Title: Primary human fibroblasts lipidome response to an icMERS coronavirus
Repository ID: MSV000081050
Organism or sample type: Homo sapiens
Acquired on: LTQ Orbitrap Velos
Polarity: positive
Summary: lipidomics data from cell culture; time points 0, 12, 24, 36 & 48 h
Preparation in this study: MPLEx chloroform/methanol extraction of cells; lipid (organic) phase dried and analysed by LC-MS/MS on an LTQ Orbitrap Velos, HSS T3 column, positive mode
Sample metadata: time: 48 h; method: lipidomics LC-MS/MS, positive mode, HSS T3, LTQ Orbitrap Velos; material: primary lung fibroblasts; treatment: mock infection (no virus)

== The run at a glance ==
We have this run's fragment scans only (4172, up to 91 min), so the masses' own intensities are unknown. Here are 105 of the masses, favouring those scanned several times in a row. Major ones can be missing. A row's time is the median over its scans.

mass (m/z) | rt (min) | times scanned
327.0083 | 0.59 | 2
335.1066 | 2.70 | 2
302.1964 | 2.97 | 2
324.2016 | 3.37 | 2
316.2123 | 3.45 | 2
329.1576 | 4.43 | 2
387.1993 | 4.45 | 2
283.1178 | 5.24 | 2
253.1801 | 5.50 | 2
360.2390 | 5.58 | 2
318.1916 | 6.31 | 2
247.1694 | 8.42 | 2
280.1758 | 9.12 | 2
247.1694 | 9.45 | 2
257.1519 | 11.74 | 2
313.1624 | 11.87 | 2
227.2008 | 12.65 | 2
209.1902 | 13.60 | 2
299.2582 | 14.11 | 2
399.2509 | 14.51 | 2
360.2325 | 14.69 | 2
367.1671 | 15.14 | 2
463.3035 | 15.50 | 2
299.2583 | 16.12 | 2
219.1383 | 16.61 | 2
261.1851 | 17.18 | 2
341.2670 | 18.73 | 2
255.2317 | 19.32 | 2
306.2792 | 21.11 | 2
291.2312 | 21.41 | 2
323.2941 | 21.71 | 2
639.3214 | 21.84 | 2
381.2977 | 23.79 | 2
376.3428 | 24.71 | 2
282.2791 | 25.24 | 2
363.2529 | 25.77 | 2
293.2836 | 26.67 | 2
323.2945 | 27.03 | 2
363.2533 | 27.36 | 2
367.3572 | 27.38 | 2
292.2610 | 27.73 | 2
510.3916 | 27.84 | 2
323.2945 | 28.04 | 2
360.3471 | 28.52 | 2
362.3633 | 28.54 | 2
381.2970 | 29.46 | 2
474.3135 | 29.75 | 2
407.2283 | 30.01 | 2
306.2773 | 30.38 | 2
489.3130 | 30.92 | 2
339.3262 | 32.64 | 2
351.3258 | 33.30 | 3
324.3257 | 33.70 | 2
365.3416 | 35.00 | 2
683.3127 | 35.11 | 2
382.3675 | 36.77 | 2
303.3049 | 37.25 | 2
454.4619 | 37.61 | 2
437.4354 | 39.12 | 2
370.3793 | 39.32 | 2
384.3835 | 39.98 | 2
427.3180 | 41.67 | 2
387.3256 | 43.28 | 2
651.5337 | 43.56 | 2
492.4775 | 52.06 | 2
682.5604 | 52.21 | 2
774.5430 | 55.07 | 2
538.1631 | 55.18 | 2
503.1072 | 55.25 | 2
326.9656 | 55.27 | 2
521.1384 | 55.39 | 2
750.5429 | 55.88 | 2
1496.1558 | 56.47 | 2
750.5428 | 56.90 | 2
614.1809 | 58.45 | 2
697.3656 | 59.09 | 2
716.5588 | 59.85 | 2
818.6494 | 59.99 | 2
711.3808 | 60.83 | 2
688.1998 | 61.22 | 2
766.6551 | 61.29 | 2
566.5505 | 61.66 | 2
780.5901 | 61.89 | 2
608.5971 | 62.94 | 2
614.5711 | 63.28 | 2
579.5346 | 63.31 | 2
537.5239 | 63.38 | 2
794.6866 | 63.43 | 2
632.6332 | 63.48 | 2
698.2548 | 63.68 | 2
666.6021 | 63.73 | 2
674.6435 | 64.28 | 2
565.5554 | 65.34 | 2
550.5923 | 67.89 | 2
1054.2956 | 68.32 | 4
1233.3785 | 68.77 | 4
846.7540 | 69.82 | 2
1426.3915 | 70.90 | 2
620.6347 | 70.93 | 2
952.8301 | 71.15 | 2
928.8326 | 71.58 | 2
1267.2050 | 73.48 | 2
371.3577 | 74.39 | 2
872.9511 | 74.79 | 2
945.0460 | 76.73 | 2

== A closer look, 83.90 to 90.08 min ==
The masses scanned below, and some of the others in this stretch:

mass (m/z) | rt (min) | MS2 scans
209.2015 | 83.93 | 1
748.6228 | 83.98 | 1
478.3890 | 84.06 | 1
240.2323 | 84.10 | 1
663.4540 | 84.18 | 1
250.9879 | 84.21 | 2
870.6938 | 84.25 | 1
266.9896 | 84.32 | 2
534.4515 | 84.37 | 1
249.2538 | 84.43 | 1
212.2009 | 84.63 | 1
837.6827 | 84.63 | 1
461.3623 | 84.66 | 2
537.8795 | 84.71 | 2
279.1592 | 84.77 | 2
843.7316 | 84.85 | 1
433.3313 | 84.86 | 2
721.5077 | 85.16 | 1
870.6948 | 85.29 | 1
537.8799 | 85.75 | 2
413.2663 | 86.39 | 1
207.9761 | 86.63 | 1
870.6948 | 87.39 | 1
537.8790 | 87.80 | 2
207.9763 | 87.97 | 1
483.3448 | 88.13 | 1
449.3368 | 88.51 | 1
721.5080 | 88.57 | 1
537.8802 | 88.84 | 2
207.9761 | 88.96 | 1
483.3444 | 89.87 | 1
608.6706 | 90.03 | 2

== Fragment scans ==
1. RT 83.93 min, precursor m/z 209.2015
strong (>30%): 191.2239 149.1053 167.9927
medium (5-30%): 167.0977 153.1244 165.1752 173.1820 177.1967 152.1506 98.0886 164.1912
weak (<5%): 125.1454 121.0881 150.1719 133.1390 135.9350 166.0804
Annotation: Ion formula C13H25N2+; adduct and structure open. This scan alone may not settle the call. Much of the strong signal is not assigned to this ion.

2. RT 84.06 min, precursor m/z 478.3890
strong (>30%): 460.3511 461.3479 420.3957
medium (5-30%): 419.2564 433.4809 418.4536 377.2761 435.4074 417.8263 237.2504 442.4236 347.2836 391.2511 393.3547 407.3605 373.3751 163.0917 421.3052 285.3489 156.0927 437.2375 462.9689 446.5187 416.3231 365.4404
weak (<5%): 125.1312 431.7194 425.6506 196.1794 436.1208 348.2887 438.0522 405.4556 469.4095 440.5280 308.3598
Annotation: Best ion formula, uncertain: C29H52NO4+.

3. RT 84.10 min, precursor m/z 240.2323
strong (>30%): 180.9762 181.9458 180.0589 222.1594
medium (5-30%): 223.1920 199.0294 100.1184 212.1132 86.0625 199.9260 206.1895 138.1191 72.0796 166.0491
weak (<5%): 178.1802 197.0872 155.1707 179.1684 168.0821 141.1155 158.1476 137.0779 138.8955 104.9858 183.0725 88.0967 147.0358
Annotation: Best ion formula, uncertain: C15H30NO+. Much of the strong signal is not assigned to this ion.

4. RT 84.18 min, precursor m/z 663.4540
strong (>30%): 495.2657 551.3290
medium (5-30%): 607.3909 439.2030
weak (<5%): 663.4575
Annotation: Likely Tris(2,4-di-tert-butylphenyl)phosphate, CC(C)(C)c1ccc(OP(=O)(Oc2ccc(C(C)(C)C)cc2C(C)(C)C)Oc2ccc(C(C)(C)C)cc2C(C)(C)C)c(C(C)(C)C)c1 (C42H63O4P, [M+H]+). Estimated probability 0.80. Class: Organic phosphoric acids and derivatives.
Fragment ions: 439.2030 = C26H32O4P+; 495.2657 = C30H40O4P+; 551.3290 = C34H48O4P+; 607.3909 = C38H56O4P+ (C4H8 lost); 663.4575 = C42H64O4P+ (precursor)
Ranked candidates for C42H63O4P [M+H]+: 0.80 Tris(2,4-di-tert-butylphenyl)phosphate, CC(C)(C)c1ccc(OP(=O)(Oc2ccc(C(C)(C)C)cc2C(C)(C)C)Oc2ccc(C(C)(C)C)cc2C(C)(C)C)c(C(C)(C)C)c1; 0.04 tris(3,5-ditert-butylphenyl) phosphate, CC(C)(C)c1cc(OP(=O)(Oc2cc(C(C)(C)C)cc(C(C)(C)C)c2)Oc2cc(C(C)(C)C)cc(C(C)(C)C)c2)cc(C(C)(C)C)c1; 0.16 not listed

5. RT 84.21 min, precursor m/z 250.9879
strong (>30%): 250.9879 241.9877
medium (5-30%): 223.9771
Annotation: Reads as inorganic or metal-containing ion. This scan alone may not settle the call. Estimated probability 0.78.

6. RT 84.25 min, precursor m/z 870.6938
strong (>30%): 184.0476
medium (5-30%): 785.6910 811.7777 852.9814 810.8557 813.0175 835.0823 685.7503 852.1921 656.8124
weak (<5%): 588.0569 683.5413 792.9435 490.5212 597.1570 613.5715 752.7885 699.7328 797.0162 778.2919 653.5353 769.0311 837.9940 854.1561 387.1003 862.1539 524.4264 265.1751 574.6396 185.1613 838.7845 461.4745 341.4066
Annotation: Best ion formula, uncertain: C50H97NO8P+. Much of the strong signal is not assigned to this ion.

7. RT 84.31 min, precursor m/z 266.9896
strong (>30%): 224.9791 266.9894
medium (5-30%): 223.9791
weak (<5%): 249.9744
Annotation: Reads as inorganic or metal-containing ion. Estimated probability 0.80.

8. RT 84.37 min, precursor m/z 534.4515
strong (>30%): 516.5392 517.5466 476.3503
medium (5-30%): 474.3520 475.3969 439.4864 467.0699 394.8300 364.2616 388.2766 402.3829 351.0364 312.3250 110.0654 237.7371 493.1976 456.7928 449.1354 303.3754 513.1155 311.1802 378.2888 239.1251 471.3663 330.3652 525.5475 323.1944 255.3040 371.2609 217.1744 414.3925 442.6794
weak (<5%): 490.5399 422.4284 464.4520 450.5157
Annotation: Best ion formula, uncertain: C33H60NO4+. This scan alone may not settle the call.

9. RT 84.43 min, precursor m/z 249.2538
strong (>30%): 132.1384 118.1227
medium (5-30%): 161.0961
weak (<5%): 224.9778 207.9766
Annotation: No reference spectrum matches. No formula scored well. By mass alone: 132.1384 C7H18NO+, 118.1227 C6H16NO+.

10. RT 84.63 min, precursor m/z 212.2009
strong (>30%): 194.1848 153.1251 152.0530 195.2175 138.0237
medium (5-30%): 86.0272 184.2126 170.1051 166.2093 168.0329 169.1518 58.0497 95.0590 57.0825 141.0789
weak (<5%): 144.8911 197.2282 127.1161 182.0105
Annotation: Best ion formula, uncertain: C13H26NO+. Much of the strong signal is not assigned to this ion.

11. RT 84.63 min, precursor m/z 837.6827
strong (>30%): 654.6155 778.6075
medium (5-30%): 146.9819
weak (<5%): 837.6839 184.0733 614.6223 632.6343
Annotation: Probably SM 42:1;O2, C47H95N2O6P, as [M+Na]+. Estimated probability 0.83.
Fragment ions: 146.9819 = C2H5NaO4P+; 778.6075 = C44H86NNaO6P+ (C3H9N lost); 837.6839 = C47H95N2NaO6P+ (precursor)

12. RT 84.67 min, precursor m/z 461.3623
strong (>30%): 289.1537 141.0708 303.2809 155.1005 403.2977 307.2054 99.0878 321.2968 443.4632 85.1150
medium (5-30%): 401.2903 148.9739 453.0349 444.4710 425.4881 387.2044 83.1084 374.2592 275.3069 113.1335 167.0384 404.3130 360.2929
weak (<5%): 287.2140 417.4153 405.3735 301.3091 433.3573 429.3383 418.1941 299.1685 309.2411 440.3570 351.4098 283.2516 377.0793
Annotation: Best ion formula, uncertain: C29H49O4+. This scan alone may not settle the call. Much of the strong signal is not assigned to this ion.

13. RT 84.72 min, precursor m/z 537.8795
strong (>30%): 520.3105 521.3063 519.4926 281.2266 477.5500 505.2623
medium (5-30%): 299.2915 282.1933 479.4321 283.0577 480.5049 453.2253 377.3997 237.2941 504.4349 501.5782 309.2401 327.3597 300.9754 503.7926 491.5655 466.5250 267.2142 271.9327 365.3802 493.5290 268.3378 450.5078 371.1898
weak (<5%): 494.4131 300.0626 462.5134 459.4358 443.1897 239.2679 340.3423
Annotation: Reads as inorganic or metal-containing ion. This scan alone may not settle the call. Estimated probability 0.78.

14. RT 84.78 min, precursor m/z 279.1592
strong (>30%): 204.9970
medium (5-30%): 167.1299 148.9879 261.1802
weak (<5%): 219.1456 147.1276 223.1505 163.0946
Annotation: Ion formula C16H23O4+; adduct and structure open. This scan alone may not settle the call. Much of the strong signal is not assigned to this ion.

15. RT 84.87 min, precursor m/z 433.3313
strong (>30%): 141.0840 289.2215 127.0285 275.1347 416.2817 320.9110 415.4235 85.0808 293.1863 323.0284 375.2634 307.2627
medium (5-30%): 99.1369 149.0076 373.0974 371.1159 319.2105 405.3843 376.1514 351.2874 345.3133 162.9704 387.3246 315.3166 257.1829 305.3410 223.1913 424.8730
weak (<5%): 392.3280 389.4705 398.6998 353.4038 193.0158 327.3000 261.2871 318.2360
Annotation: Best ion formula, uncertain: C27H45O4+. Much of the strong signal is not assigned to this ion.

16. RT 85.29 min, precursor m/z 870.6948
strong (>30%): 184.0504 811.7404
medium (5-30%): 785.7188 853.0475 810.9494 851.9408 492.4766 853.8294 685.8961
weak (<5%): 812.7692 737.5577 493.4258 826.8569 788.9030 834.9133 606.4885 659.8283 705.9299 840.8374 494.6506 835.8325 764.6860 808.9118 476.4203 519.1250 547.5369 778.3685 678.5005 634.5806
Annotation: Tentatively the lipid PC 42:2 (C50H97NO8P, [M]+). Estimated probability 0.58.
Fragment ions: 492.4766 = C32H62NO2+; 493.4258 = C31H57O4+

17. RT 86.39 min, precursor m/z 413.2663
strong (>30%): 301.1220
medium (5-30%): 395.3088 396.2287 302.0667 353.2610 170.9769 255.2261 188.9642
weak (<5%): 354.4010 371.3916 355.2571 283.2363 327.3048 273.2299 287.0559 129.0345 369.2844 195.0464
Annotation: Best ion formula, uncertain: C24H38NaO4+. This ion alone may not settle the call. Much of the strong signal is not assigned to this ion.

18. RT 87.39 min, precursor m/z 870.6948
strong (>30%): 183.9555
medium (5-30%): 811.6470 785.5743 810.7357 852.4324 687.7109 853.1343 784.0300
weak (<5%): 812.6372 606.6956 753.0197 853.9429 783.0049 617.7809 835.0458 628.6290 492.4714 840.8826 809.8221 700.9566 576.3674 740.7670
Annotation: Best ion formula, uncertain: C50H97NO8P+. Estimated probability 0.58.
Fragment ions: 811.6470 = C47H90NO7P+•

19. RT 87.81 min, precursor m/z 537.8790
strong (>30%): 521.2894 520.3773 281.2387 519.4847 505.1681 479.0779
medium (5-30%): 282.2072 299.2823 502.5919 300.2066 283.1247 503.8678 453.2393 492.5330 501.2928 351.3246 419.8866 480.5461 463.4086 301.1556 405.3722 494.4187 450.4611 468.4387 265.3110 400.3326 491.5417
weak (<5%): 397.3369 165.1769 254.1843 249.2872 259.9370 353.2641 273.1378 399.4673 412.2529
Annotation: Reads as inorganic or metal-containing ion. This scan alone may not settle the call. Estimated probability 0.78.

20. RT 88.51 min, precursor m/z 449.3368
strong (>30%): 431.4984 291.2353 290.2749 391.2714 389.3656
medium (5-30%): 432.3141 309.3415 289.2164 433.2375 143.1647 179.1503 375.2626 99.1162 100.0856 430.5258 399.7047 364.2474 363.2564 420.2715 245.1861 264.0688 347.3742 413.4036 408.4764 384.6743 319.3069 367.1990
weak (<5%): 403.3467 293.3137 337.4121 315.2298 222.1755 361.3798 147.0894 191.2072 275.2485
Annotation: Best ion formula, uncertain: C26H45N2O4+. Much of the strong signal is not assigned to this ion.

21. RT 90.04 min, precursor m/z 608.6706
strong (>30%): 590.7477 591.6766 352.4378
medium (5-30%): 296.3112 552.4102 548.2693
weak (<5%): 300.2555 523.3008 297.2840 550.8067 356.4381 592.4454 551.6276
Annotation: Reads as inorganic or metal-containing ion. Estimated probability 0.80.

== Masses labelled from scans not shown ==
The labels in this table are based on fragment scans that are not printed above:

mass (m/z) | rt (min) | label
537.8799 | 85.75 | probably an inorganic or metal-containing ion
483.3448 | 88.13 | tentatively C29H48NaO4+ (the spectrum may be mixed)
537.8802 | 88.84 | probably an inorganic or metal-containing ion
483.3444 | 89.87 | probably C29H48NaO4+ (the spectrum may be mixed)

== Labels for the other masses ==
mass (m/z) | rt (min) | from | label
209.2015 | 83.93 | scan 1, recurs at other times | probably C13H25N2+ (the spectrum may be mixed) (perhaps background, or a peak's tail)
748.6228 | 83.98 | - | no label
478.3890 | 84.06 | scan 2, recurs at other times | tentatively C29H52NO4+ (perhaps background, or a peak's tail)
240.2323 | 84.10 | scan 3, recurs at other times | tentatively C15H30NO+ (the spectrum may be mixed) (perhaps background, or a peak's tail)
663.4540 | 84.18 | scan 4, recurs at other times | likely Tris(2,4-di-tert-butylphenyl)phosphate, C42H63O4P [M+H]+, usually a lab contaminant (perhaps background, or a peak's tail)
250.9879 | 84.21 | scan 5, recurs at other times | probably an inorganic or metal-containing ion (perhaps background, or a peak's tail)
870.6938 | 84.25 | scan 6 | tentatively C50H97NO8P+ (the spectrum may be mixed)
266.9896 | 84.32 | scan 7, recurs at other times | probably an inorganic or metal-containing ion (perhaps background, or a peak's tail)
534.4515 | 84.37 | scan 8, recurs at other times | tentatively C33H60NO4+ (perhaps background, or a peak's tail)
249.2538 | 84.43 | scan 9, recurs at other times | no label (perhaps background, or a peak's tail)
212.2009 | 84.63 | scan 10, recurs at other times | tentatively C13H26NO+ (the spectrum may be mixed) (perhaps background, or a peak's tail)
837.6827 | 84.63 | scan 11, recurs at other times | likely SM 42:1;O2, C47H95N2O6P [M+Na]+ (perhaps background, or a peak's tail)
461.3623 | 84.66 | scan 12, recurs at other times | tentatively C29H49O4+ (the spectrum may be mixed) (perhaps background, or a peak's tail)
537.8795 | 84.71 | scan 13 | probably an inorganic or metal-containing ion
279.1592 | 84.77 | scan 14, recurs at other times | probably C16H23O4+ (the spectrum may be mixed) (perhaps background, or a peak's tail)
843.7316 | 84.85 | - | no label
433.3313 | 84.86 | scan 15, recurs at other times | tentatively C27H45O4+ (the spectrum may be mixed) (perhaps background, or a peak's tail)
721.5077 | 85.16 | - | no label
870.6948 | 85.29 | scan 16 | tentatively PC 42:2, C50H97NO8P [M]+
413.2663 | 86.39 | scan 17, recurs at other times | tentatively C24H38NaO4+ (the spectrum may be mixed) (perhaps background, or a peak's tail)
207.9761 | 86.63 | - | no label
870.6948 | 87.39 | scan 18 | tentatively C50H97NO8P+
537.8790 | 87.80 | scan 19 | probably an inorganic or metal-containing ion
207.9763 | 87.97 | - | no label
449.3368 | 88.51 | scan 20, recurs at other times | tentatively C26H45N2O4+ (the spectrum may be mixed) (perhaps background, or a peak's tail)
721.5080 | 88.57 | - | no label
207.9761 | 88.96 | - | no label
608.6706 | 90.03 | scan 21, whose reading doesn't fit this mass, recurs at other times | no label (perhaps background, or a peak's tail)